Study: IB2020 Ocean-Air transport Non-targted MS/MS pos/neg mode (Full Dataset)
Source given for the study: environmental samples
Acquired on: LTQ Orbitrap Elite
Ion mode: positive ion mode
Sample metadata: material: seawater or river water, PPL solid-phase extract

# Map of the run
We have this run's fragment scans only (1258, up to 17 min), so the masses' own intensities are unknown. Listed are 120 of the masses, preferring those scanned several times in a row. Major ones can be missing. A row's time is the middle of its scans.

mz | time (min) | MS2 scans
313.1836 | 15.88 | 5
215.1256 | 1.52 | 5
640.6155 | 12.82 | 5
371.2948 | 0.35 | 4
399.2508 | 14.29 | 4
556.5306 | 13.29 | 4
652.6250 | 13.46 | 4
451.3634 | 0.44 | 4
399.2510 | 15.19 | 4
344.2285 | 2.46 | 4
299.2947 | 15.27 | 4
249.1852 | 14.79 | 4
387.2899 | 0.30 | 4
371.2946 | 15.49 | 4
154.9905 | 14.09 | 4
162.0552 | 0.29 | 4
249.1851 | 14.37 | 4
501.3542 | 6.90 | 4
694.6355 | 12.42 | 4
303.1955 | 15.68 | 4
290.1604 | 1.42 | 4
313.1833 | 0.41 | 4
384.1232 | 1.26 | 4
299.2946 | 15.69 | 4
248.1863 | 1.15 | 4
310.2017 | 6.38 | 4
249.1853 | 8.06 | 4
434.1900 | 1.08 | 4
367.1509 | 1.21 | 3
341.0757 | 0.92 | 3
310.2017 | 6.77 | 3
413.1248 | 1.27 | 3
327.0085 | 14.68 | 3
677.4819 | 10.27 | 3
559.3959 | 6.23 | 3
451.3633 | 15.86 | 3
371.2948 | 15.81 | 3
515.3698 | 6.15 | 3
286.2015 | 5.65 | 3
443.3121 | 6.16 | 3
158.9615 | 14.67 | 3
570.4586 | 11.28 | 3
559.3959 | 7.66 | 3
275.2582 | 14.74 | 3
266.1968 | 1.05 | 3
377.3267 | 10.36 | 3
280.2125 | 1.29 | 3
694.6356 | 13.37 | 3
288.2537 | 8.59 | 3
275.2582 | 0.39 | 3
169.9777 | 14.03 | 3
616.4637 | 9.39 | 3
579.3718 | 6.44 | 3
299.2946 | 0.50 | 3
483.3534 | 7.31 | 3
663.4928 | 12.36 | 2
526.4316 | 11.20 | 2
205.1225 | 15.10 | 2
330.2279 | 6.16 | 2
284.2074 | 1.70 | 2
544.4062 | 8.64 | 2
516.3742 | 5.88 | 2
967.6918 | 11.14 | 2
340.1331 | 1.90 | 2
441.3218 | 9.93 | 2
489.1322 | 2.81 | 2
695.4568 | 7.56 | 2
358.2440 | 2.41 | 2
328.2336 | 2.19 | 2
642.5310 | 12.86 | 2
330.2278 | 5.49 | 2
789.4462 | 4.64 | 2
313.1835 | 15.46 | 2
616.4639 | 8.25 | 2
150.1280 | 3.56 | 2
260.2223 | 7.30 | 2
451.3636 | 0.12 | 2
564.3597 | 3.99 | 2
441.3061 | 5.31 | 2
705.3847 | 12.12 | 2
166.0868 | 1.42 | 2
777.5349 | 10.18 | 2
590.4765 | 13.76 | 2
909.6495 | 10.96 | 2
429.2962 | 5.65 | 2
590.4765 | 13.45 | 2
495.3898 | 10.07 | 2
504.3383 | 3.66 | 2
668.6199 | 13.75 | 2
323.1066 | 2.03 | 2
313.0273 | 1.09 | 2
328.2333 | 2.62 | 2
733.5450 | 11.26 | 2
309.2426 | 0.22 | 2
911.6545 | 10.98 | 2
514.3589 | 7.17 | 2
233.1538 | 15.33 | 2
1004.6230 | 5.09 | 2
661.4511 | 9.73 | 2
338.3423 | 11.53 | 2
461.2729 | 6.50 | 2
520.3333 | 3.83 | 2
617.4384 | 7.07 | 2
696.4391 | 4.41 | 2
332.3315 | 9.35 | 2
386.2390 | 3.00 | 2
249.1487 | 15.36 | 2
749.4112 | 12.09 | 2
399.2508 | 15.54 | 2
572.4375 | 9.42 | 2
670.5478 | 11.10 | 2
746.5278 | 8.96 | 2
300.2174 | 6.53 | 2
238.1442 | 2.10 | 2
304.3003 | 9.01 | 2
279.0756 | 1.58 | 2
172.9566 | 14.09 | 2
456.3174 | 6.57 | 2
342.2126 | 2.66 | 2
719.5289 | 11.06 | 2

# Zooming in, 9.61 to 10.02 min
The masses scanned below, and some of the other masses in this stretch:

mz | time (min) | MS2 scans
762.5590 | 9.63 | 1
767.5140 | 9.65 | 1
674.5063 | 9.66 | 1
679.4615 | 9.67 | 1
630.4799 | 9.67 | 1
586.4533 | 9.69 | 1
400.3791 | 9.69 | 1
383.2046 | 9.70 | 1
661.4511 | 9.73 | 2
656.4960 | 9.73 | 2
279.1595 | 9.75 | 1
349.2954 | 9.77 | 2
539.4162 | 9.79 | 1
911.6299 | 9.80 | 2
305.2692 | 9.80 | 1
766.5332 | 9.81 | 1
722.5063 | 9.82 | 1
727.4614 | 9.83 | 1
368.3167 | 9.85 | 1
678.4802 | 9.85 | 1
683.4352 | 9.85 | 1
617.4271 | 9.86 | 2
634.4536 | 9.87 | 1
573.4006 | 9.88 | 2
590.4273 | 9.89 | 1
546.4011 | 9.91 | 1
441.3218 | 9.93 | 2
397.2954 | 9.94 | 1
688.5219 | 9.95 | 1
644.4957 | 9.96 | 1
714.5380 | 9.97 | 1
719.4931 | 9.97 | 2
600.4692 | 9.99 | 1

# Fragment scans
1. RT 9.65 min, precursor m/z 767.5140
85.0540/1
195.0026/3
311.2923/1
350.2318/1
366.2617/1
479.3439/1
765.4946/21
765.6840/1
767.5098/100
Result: The ion is C37H76NaO14+. This ion alone may not settle the call.

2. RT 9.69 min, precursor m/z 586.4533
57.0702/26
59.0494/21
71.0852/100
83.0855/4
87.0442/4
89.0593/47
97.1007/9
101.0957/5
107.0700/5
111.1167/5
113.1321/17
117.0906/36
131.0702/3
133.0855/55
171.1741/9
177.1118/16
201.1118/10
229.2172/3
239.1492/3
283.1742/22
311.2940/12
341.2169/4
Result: Tentatively CCCCCCCCCCCOCCOCCOCCOCCOCCOCCOCCOCCOCCO or a related isomer (C29H60O10, [M+NH4]+). Likely class: Organooxygen compounds.
Peak formulas, by exact mass:
- 341.2169 = C15H33O8+
- 311.2940 = C20H39O2+
- 283.1742 = C12H27O7+
- 201.1118 = C10H17O4+
- 177.1118 = C8H17O4+
- 171.1741 = C11H23O+
- 133.0855 = C6H13O3+
- 117.0906 = C6H13O2+
- 113.1321 = C8H17+
- 111.1167 = C8H15+
- 107.0700 = C4H11O3+
- 101.0957 = C6H13O+
- 97.1007 = C7H13+
- 89.0593 = C4H9O2+
- 87.0442 = C4H7O2+
- 83.0855 = C6H11+
- 71.0852 = C5H11+
- 59.0494 = C3H7O+
- 57.0702 = C4H9+

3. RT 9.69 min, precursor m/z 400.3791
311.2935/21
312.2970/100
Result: Best ion formula, uncertain: C24H50NO3+. Much of the strong signal is not assigned to this ion.

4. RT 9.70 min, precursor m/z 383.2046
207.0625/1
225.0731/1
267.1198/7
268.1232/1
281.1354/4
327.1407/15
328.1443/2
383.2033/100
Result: Likely Tributyl citrate, CCCCOC(=O)CC(O)(CC(=O)OCCCC)C(=O)OCCCC (C18H32O7, [M+Na]+). Likely class: Carboxylic acids and derivatives.
Structure candidates for C18H32O7 [M+Na]+, most likely first:
- 86% Tributyl citrate, CCCCOC(=O)CC(O)(CC(=O)OCCCC)C(=O)OCCCC
- 6% tris(2-methylpropyl) 2-hydroxypropane-1,2,3-tricarboxylate, CC(C)COC(=O)CC(O)(CC(=O)OCC(C)C)C(=O)OCC(C)C
- 8% not listed
Peak formulas, by exact mass:
- 383.2033 = precursor
- 327.1407 = C14H24NaO7+
- 281.1354 = C13H22NaO5+
- 267.1198 = C12H20NaO5+

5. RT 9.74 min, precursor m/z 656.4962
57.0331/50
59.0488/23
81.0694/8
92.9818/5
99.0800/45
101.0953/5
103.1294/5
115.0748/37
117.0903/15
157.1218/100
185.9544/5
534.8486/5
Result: Likely formula C33H66O11 ([M+NH4]+, ion C33H70NO11+). Likely class: Organooxygen compounds.
Structure candidates for C33H66O11 [M+NH4]+, most likely first:
- 10% C=CCOCC(C)OCC(C)OCC(C)OCC(C)OCC(C)OCC(C)OCC(C)OCC(C)OCC(C)OCC(C)O (in silico)
- 8% C=CCOC(C)COC(C)COC(C)COC(C)COC(C)COC(C)COC(C)COC(C)COC(C)COC(C)CO (in silico)
- 3% CCC(C)(C)C(=O)OCC(C)OCC(C)OCC(C)OCC(C)OCC(C)OCC(C)OCC(C)OCC(C)OCC(C)O
- 3% C=CCOCCCOCCCOCCCOCCCOCCCOCCCOCCCOCCCOCCCOCC(C)O
- 76% not listed
Peak formulas, by exact mass:
- 157.1218 = C9H17O2+
- 117.0903 = C6H13O2+
- 115.0748 = C6H11O2+
- 101.0953 = C6H13O+
- 99.0800 = C6H11O+
- 81.0694 = C6H9+
- 59.0488 = C3H7O+
- 57.0331 = C3H5O+

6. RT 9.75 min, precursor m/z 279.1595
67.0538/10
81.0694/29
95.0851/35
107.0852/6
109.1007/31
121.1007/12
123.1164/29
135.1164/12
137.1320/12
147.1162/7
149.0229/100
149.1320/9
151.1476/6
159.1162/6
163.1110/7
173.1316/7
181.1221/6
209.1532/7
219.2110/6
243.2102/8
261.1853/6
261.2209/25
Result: Likely formula C16H22O4 ([M+H]+, ion C16H23O4+). Likely class: Benzene and substituted derivatives.
Peak formulas, by exact mass:
- 209.1532 = C13H21O2+
- 181.1221 = C11H17O2+
- 173.1316 = C13H17+
- 163.1110 = C11H15O+
- 159.1162 = C12H15+
- 151.1476 = C11H19+
- 149.1320 = C11H17+
- 149.0229 = C8H5O3+
- 147.1162 = C11H15+
- 137.1320 = C10H17+
- 135.1164 = C10H15+
- 123.1164 = C9H15+
- 121.1007 = C9H13+
- 109.1007 = C8H13+
- 107.0852 = C8H11+
- 95.0851 = C7H11+
- 81.0694 = C6H9+
- 67.0538 = C5H7+

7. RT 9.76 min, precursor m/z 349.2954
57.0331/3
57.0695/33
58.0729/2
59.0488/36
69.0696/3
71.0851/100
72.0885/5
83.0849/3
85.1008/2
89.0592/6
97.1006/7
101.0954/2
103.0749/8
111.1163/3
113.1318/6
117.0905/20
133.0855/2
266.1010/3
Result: Likely formula C19H40O5 ([M+H]+, ion C19H41O5+). Likely class: Organooxygen compounds.
Peak formulas, by exact mass:
- 117.0905 = C6H13O2+
- 113.1318 = C8H17+
- 103.0749 = C5H11O2+
- 97.1006 = C7H13+
- 71.0851 = C5H11+
- 59.0488 = C3H7O+
- 57.0695 = C4H9+

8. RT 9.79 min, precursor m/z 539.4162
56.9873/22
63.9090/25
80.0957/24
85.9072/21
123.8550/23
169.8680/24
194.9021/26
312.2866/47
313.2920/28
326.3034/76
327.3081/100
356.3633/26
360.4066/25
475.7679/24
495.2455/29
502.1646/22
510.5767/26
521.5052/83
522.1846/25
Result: Best ion formula, uncertain: C28H59O9+. A better scan would help confirm this.

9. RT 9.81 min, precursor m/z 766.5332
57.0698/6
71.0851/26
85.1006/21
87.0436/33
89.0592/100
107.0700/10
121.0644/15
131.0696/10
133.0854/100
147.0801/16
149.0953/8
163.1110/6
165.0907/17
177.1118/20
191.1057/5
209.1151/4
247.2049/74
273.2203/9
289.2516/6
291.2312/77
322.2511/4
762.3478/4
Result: Tentatively CCCCCCCCCc1ccc(OCCOCCOCCOCCOCCOCCOCCOCCOCCOCCOCCOCCO)cc1 or a related isomer (C39H72O13, [M+NH4]+).
Structure candidates for C39H72O13 [M+NH4]+, most likely first:
- 33% CCCCCCCCCc1ccc(OCCOCCOCCOCCOCCOCCOCCOCCOCCOCCOCCOCCO)cc1
- 4% CCCCCCC(C)(C)c1ccc(OCCOCCOCCOCCOCCOCCOCCOCCOCCOCCOCCOCCO)cc1
- 63% not listed
Peak formulas, by exact mass:
- 291.2312 = C19H31O2+
- 289.2516 = C20H33O+
- 273.2203 = C19H29O+
- 247.2049 = C17H27O+
- 191.1057 = C12H15O2+
- 177.1118 = C8H17O4+
- 165.0907 = C10H13O2+
- 163.1110 = C11H15O+
- 149.0953 = C10H13O+
- 147.0801 = C10H11O+
- 133.0854 = C6H13O3+
- 131.0696 = C6H11O3+
- 121.0644 = C8H9O+
- 107.0700 = C4H11O3+
- 89.0592 = C4H9O2+
- 87.0436 = C4H7O2+
- 85.1006 = C6H13+
- 71.0851 = C5H11+
- 57.0698 = C4H9+

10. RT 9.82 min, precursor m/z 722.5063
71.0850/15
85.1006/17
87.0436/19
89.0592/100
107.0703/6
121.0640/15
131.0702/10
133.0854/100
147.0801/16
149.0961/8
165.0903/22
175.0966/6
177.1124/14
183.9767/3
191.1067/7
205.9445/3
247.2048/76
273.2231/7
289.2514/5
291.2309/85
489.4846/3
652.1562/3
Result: Tentatively CCCCCCCCCc1ccc(OCCOCCOCCOCCOCCOCCOCCOCCOCCOCCOCCO)cc1 or a related isomer (C37H68O12, [M+NH4]+). Likely class: Phenol ethers.
Structure candidates for C37H68O12 [M+NH4]+, most likely first:
- 37% CCCCCCCCCc1ccc(OCCOCCOCCOCCOCCOCCOCCOCCOCCOCCOCCO)cc1
- 11% CCCCCCC(C)(C)c1ccc(OCCOCCOCCOCCOCCOCCOCCOCCOCCOCCOCCO)cc1
- 6% CCC(C)CCC(CC)c1ccc(OCCOCCOCCOCCOCCOCCOCCOCCOCCOCCOCCO)cc1
- 46% not listed
Peak formulas, by exact mass:
- 291.2309 = C19H31O2+
- 289.2514 = C20H33O+
- 247.2048 = C17H27O+
- 191.1067 = C12H15O2+
- 177.1124 = C8H17O4+
- 175.0966 = C8H15O4+
- 165.0903 = C10H13O2+
- 149.0961 = C10H13O+
- 147.0801 = C10H11O+
- 133.0854 = C6H13O3+
- 131.0702 = C6H11O3+
- 121.0640 = C8H9O+
- 107.0703 = C4H11O3+
- 89.0592 = C4H9O2+
- 87.0436 = C4H7O2+
- 85.1006 = C6H13+
- 71.0850 = C5H11+

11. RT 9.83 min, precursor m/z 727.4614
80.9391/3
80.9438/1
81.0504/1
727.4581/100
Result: Elutes with scan 10, and together they fit one molecule, C37H68O12, as [M+NH4]+ there and [M+Na]+ here. The ion is then C37H68NaO12+.

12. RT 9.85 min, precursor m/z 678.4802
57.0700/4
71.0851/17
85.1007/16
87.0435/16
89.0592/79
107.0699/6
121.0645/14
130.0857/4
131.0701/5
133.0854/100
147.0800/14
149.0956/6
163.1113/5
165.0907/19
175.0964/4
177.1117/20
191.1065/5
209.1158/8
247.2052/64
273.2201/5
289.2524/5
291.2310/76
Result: Tentatively CCCCCCCCCc1ccc(OCCOCCOCCOCCOCCOCCOCCOCCOCCOCCO)cc1 or a related isomer (C35H64O11, [M+NH4]+).
Structure candidates for C35H64O11 [M+NH4]+, most likely first:
- 17% CCCCCCCCCc1ccc(OCCOCCOCCOCCOCCOCCOCCOCCOCCOCCO)cc1
- 14% CCCCCCC(C)(C)c1ccc(OCCOCCOCCOCCOCCOCCOCCOCCOCCOCCO)cc1
- 6% CC(C)CC(C)CC(C)c1ccc(OCCOCCOCCOCCOCCOCCOCCOCCOCCOCCO)cc1
- 63% not listed
Peak formulas, by exact mass:
- 291.2310 = C19H31O2+
- 289.2524 = C20H33O+
- 273.2201 = C19H29O+
- 247.2052 = C17H27O+
- 209.1158 = C12H17O3+
- 191.1065 = C12H15O2+
- 177.1117 = C8H17O4+
- 175.0964 = C8H15O4+
- 165.0907 = C10H13O2+
- 163.1113 = C11H15O+
- 149.0956 = C10H13O+
- 147.0800 = C10H11O+
- 133.0854 = C6H13O3+
- 131.0701 = C6H11O3+
- 121.0645 = C8H9O+
- 107.0699 = C4H11O3+
- 89.0592 = C4H9O2+
- 87.0435 = C4H7O2+
- 85.1007 = C6H13+
- 71.0851 = C5H11+

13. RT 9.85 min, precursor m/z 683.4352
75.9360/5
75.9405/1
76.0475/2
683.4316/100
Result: Comes out with scan 12, and together they fit one molecule, C35H64O11, as [M+NH4]+ there and [M+Na]+ here. So this ion is probably C35H64NaO11+.

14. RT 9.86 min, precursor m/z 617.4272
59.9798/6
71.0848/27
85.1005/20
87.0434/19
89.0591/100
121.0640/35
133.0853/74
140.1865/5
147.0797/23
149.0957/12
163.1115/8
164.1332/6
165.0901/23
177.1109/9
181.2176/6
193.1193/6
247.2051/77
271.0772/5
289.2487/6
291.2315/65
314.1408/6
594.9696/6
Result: Likely Nonoxynol-9, CCCCCCCCCc1ccc(OCCOCCOCCOCCOCCOCCOCCOCCOCCO)cc1 (C33H60O10, [M+H]+). Likely class: Phenol ethers.
Structure candidates for C33H60O10 [M+H]+, most likely first:
- 73% Nonoxynol-9, CCCCCCCCCc1ccc(OCCOCCOCCOCCOCCOCCOCCOCCOCCO)cc1
- 4% CCC(C)CC(C)(CC)c1ccc(OCCOCCOCCOCCOCCOCCOCCOCCOCCO)cc1
- 23% not listed
Peak formulas, by exact mass:
- 291.2315 = C19H31O2+
- 247.2051 = C17H27O+
- 177.1109 = C8H17O4+
- 165.0901 = C10H13O2+
- 163.1115 = C11H15O+
- 149.0957 = C10H13O+
- 147.0797 = C10H11O+
- 133.0853 = C6H13O3+
- 121.0640 = C8H9O+
- 89.0591 = C4H9O2+
- 87.0434 = C4H7O2+
- 85.1005 = C6H13+
- 71.0848 = C5H11+

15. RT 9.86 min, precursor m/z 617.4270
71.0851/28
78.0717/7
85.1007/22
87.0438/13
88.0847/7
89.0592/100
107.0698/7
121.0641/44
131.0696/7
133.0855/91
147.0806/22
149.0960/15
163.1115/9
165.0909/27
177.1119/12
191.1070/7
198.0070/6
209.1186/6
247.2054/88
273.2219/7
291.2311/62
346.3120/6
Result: Likely Nonoxynol-9, CCCCCCCCCc1ccc(OCCOCCOCCOCCOCCOCCOCCOCCOCCO)cc1 (C33H60O10, [M+H]+). Likely class: Phenol ethers.
Structure candidates for C33H60O10 [M+H]+, most likely first:
- 73% Nonoxynol-9, CCCCCCCCCc1ccc(OCCOCCOCCOCCOCCOCCOCCOCCOCCO)cc1
- 4% CCC(C)CC(C)(CC)c1ccc(OCCOCCOCCOCCOCCOCCOCCOCCOCCO)cc1
- 23% not listed
Peak formulas, by exact mass:
- 291.2311 = C19H31O2+
- 247.2054 = C17H27O+
- 177.1119 = C8H17O4+
- 165.0909 = C10H13O2+
- 163.1115 = C11H15O+
- 149.0960 = C10H13O+
- 147.0806 = C10H11O+
- 133.0855 = C6H13O3+
- 131.0696 = C6H11O3+
- 121.0641 = C8H9O+
- 107.0698 = C4H11O3+
- 89.0592 = C4H9O2+
- 87.0438 = C4H7O2+
- 85.1007 = C6H13+
- 71.0851 = C5H11+

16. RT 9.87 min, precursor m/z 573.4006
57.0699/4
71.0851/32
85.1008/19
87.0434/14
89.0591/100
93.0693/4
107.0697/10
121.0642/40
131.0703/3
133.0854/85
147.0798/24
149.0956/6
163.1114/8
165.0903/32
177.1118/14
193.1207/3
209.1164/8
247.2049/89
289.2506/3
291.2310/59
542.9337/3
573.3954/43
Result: Tentatively CCCCCCCCCc1ccc(OCCOCCOCCOCCOCCOCCOCCOCCO)cc1 or a related isomer (C31H56O9, [M+H]+). Likely class: Phenol ethers.
Structure candidates for C31H56O9 [M+H]+, most likely first:
- 25% CCCCCCCCCc1ccc(OCCOCCOCCOCCOCCOCCOCCOCCO)cc1
- 6% CCCCCCC(C)(C)c1ccc(OCCOCCOCCOCCOCCOCCOCCOCCO)cc1
- 3% CCC(C)CCC(CC)c1ccc(OCCOCCOCCOCCOCCOCCOCCOCCO)cc1
- 66% not listed
Peak formulas, by exact mass:
- 573.3954 = precursor
- 291.2310 = C19H31O2+
- 247.2049 = C17H27O+
- 209.1164 = C12H17O3+
- 165.0903 = C10H13O2+
- 163.1114 = C11H15O+
- 149.0956 = C10H13O+
- 147.0798 = C10H11O+
- 121.0642 = C8H9O+
- 107.0697 = C4H11O3+
- 87.0434 = C4H7O2+
- 85.1008 = C6H13+
- 71.0851 = C5H11+
- 57.0699 = C4H9+

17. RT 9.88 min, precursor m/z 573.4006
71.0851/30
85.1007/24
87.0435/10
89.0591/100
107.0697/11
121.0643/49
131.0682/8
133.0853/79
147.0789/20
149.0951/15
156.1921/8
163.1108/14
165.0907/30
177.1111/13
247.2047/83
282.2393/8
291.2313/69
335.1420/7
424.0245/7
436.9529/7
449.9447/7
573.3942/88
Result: Tentatively CCCCCCCCCc1ccc(OCCOCCOCCOCCOCCOCCOCCOCCO)cc1 or a related isomer (C31H56O9, [M+H]+). Likely class: Phenol ethers.
Structure candidates for C31H56O9 [M+H]+, most likely first:
- 24% CCCCCCCCCc1ccc(OCCOCCOCCOCCOCCOCCOCCOCCO)cc1
- 6% CCCCCCC(C)(C)c1ccc(OCCOCCOCCOCCOCCOCCOCCOCCO)cc1
- 3% CCC(C)CCC(CC)c1ccc(OCCOCCOCCOCCOCCOCCOCCOCCO)cc1
- 67% not listed
Peak formulas, by exact mass:
- 573.3942 = precursor
- 291.2313 = C19H31O2+
- 247.2047 = C17H27O+
- 165.0907 = C10H13O2+
- 163.1108 = C11H15O+
- 149.0951 = C10H13O+
- 147.0789 = C10H11O+
- 121.0643 = C8H9O+
- 107.0697 = C4H11O3+
- 87.0435 = C4H7O2+
- 85.1007 = C6H13+
- 71.0851 = C5H11+

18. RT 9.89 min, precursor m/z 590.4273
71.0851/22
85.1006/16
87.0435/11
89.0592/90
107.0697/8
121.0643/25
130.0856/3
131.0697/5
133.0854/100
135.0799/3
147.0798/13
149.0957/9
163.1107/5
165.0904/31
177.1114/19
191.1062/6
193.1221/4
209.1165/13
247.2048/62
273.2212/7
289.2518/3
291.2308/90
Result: Appears at about the same time as scan 16, and together they fit one molecule, C31H56O9, as [M+H]+ there and [M+NH4]+ here. Tentatively CCCCCCCCCc1ccc(OCCOCCOCCOCCOCCOCCOCCOCCO)cc1 or a related isomer (C31H56O9, [M+NH4]+). Likely class: Phenol ethers.
Structure candidates for C31H56O9 [M+NH4]+, most likely first:
- 30% CCCCCCCCCc1ccc(OCCOCCOCCOCCOCCOCCOCCOCCO)cc1
- 20% CCCCCCC(C)(C)c1ccc(OCCOCCOCCOCCOCCOCCOCCOCCO)cc1
- 50% not listed
Peak formulas, by exact mass:
- 291.2308 = C19H31O2+
- 273.2212 = C19H29O+
- 247.2048 = C17H27O+
- 209.1165 = C12H17O3+
- 191.1062 = C12H15O2+
- 165.0904 = C10H13O2+
- 163.1107 = C11H15O+
- 149.0957 = C10H13O+
- 147.0798 = C10H11O+
- 131.0697 = C6H11O3+
- 121.0643 = C8H9O+
- 107.0697 = C4H11O3+
- 87.0435 = C4H7O2+
- 85.1006 = C6H13+
- 71.0851 = C5H11+

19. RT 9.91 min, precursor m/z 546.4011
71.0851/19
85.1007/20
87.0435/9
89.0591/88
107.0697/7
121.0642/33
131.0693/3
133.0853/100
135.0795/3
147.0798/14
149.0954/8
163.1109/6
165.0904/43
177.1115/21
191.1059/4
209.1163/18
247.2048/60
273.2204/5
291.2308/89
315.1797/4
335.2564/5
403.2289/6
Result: Tentatively CCCCCCCCCc1ccc(OCCOCCOCCOCCOCCOCCOCCO)cc1 or a related isomer (C29H52O8, [M+NH4]+). Likely class: Benzene and substituted derivatives.
Structure candidates for C29H52O8 [M+NH4]+, most likely first:
- 22% CCCCCCCCCc1ccc(OCCOCCOCCOCCOCCOCCOCCO)cc1
- 18% CCCCCCC(C)(C)c1ccc(OCCOCCOCCOCCOCCOCCOCCO)cc1
- 60% not listed
Peak formulas, by exact mass:
- 315.1797 = C16H27O6+
- 291.2308 = C19H31O2+
- 273.2204 = C19H29O+
- 247.2048 = C17H27O+
- 209.1163 = C12H17O3+
- 191.1059 = C12H15O2+
- 165.0904 = C10H13O2+
- 163.1109 = C11H15O+
- 149.0954 = C10H13O+
- 147.0798 = C10H11O+
- 121.0642 = C8H9O+
- 107.0697 = C4H11O3+
- 87.0435 = C4H7O2+
- 85.1007 = C6H13+
- 71.0851 = C5H11+

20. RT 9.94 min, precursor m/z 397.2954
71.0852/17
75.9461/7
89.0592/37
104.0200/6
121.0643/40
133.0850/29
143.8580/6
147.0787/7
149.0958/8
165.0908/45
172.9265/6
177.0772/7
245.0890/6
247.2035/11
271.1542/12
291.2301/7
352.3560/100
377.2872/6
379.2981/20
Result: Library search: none. No confident formula. By mass alone: 165.0908 C10H13O2+, 149.0958 C10H13O+, 121.0643 C8H9O+, 89.0592 C4H9O2+, 71.0852 C5H11+.

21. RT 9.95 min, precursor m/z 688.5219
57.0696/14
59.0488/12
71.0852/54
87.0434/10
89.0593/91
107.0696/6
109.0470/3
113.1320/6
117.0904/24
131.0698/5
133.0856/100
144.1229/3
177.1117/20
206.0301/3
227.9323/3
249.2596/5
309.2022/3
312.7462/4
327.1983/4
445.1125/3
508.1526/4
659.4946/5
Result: Tentatively CCCCCCCCCCCCOCCOCCOCCOCCOCCOCCOCCOCCOCCOCCOCCO or a related isomer (C34H70O12, [M+NH4]+). Likely class: Organooxygen compounds.
Peak formulas, by exact mass:
- 177.1117 = C8H17O4+
- 133.0856 = C6H13O3+
- 131.0698 = C6H11O3+
- 117.0904 = C6H13O2+
- 113.1320 = C8H17+
- 107.0696 = C4H11O3+
- 89.0593 = C4H9O2+
- 87.0434 = C4H7O2+
- 71.0852 = C5H11+
- 59.0488 = C3H7O+
- 57.0696 = C4H9+

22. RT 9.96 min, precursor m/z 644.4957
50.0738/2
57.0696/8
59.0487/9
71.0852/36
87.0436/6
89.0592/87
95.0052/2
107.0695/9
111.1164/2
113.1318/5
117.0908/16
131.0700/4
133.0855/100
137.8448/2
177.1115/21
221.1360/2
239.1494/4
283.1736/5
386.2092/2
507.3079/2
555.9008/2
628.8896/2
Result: Tentatively CCCCCCCCCCCCOCCOCCOCCOCCOCCOCCOCCOCCOCCOCCO or a related isomer (C32H66O11, [M+NH4]+). Likely class: Organooxygen compounds.
Peak formulas, by exact mass:
- 283.1736 = C12H27O7+
- 177.1115 = C8H17O4+
- 133.0855 = C6H13O3+
- 131.0700 = C6H11O3+
- 117.0908 = C6H13O2+
- 113.1318 = C8H17+
- 107.0695 = C4H11O3+
- 89.0592 = C4H9O2+
- 87.0436 = C4H7O2+
- 71.0852 = C5H11+
- 59.0487 = C3H7O+
- 57.0696 = C4H9+

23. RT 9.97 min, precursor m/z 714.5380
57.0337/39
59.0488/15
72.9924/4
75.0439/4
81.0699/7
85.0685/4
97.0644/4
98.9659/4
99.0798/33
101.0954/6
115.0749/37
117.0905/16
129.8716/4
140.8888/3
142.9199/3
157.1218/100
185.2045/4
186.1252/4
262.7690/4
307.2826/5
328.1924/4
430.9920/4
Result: Best ion formula, uncertain: C36H76NO12+.
Structure candidates for C36H72O12 [M+NH4]+, most likely first:
- 14% C=CCOCC(C)OCC(C)OCC(C)OCC(C)OCC(C)OCC(C)OCC(C)OCC(C)OCC(C)OCC(C)OCC(C)O (in silico)
- 86% not listed
Peak formulas, by exact mass:
- 157.1218 = C9H17O2+
- 117.0905 = C6H13O2+
- 115.0749 = C6H11O2+
- 101.0954 = C6H13O+
- 99.0798 = C6H11O+
- 97.0644 = C6H9O+
- 81.0699 = C6H9+
- 75.0439 = C3H7O2+
- 59.0488 = C3H7O+
- 57.0337 = C3H5O+

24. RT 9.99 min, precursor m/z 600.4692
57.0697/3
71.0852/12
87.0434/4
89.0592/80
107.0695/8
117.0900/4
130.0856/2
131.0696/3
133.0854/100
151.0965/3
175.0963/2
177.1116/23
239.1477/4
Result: Likely Polidocanol, CCCCCCCCCCCCOCCOCCOCCOCCOCCOCCOCCOCCOCCO or a close isomer (C30H62O10, [M+NH4]+). Likely class: Organooxygen compounds.
Peak formulas, by exact mass:
- 239.1477 = C10H23O6+
- 177.1116 = C8H17O4+
- 133.0854 = C6H13O3+
- 117.0900 = C6H13O2+
- 107.0695 = C4H11O3+
- 89.0592 = C4H9O2+
- 71.0852 = C5H11+

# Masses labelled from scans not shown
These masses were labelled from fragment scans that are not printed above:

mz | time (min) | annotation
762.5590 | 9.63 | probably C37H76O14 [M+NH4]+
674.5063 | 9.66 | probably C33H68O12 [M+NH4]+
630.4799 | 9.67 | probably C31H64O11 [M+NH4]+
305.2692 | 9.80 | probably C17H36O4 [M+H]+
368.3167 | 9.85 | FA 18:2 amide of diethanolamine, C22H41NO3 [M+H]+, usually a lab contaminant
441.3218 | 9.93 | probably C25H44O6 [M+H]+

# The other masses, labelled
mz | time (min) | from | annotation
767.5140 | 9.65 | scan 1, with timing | probably [M+Na]+ of the molecule that gives 762.5590 (C37H76O14)
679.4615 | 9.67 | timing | probably [M+Na]+ of the molecule that gives 674.5063 (C33H68O12)
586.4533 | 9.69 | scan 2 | tentatively CCCCCCCCCCCOCCOCCOCCOCCOCCOCCOCCOCCOCCO or an isomer, C29H60O10 [M+NH4]+, usually a lab contaminant
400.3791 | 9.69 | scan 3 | tentatively C24H50NO3+ (the spectrum may be mixed)
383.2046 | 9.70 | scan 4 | likely Tributyl citrate, C18H32O7 [M+Na]+, usually a lab contaminant
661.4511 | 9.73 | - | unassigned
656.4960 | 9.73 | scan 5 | probably C33H66O11 [M+NH4]+
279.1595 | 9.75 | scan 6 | probably C16H22O4 [M+H]+
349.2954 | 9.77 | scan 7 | probably C19H40O5 [M+H]+
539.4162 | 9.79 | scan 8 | tentatively C28H59O9+
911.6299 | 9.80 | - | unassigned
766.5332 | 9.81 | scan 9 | tentatively CCCCCCCCCc1ccc(OCCOCCOCCOCCOCCOCCOCCOCCOCCOCCOCCOCCO)cc1 or an isomer, C39H72O13 [M+NH4]+, usually a lab contaminant
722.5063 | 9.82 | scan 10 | tentatively CCCCCCCCCc1ccc(OCCOCCOCCOCCOCCOCCOCCOCCOCCOCCOCCO)cc1 or an isomer, C37H68O12 [M+NH4]+, usually a lab contaminant
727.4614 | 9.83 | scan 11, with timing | probably [M+Na]+ of the molecule that gives 722.5063 (C37H68O12), usually a lab contaminant
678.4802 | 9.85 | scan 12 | tentatively CCCCCCCCCc1ccc(OCCOCCOCCOCCOCCOCCOCCOCCOCCOCCO)cc1 or an isomer, C35H64O11 [M+NH4]+, usually a lab contaminant
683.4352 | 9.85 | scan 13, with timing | probably [M+Na]+ of the molecule that gives 678.4802 (C35H64O11), usually a lab contaminant
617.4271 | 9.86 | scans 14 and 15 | likely Nonoxynol-9, C33H60O10 [M+H]+, usually a lab contaminant
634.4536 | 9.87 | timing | probably [M+NH4]+ of the molecule that gives 617.4271 (likely Nonoxynol-9), usually a lab contaminant
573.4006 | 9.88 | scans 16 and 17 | tentatively CCCCCCCCCc1ccc(OCCOCCOCCOCCOCCOCCOCCOCCO)cc1 or an isomer, C31H56O9 [M+H]+, usually a lab contaminant
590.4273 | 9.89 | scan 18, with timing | probably [M+NH4]+ of the molecule that gives 573.4006 (tentatively CCCCCCCCCc1ccc(OCCOCCOCCOCCOCCOCCOCCOCCO)cc1 or an isomer), usually a lab contaminant
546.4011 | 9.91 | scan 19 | tentatively CCCCCCCCCc1ccc(OCCOCCOCCOCCOCCOCCOCCO)cc1 or an isomer, C29H52O8 [M+NH4]+, usually a lab contaminant
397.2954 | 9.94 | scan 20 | unassigned
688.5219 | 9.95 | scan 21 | tentatively CCCCCCCCCCCCOCCOCCOCCOCCOCCOCCOCCOCCOCCOCCOCCO or an isomer, C34H70O12 [M+NH4]+, usually a lab contaminant
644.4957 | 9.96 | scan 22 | tentatively CCCCCCCCCCCCOCCOCCOCCOCCOCCOCCOCCOCCOCCOCCO or an isomer, C32H66O11 [M+NH4]+, usually a lab contaminant
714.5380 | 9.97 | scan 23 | tentatively C36H76NO12+
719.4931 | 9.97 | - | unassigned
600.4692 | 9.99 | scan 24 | likely Polidocanol or an isomer, C30H62O10 [M+NH4]+, usually a lab contaminant

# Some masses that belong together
- At 9.63 min, 2 masses probably come from one molecule, C37H76O14: 762.5590 [M+NH4]+ and 767.5140 [M+Na]+.
- At 9.66 min, 2 masses probably come from one molecule, C33H68O12: 674.5063 [M+NH4]+ and 679.4615 [M+Na]+.
- At 9.82 min, 2 masses probably come from one molecule, tentatively CCCCCCCCCc1ccc(OCCOCCOCCOCCOCCOCCOCCOCCOCCOCCOCCO)cc1 or an isomer (C37H68O12), usually a lab contaminant: 722.5063 [M+NH4]+ and 727.4614 [M+Na]+.
- At 9.85 min, 2 masses probably come from one molecule, tentatively CCCCCCCCCc1ccc(OCCOCCOCCOCCOCCOCCOCCOCCOCCOCCO)cc1 or an isomer (C35H64O11), usually a lab contaminant: 678.4802 [M+NH4]+ and 683.4352 [M+Na]+.
- At 9.86 min, 2 masses probably come from one molecule, likely Nonoxynol-9 (C33H60O10), usually a lab contaminant: 617.4271 [M+H]+ and 634.4536 [M+NH4]+.
- At 9.88 min, 2 masses probably come from one molecule, tentatively CCCCCCCCCc1ccc(OCCOCCOCCOCCOCCOCCOCCOCCO)cc1 or an isomer (C31H56O9), usually a lab contaminant: 573.4006 [M+H]+ and 590.4273 [M+NH4]+.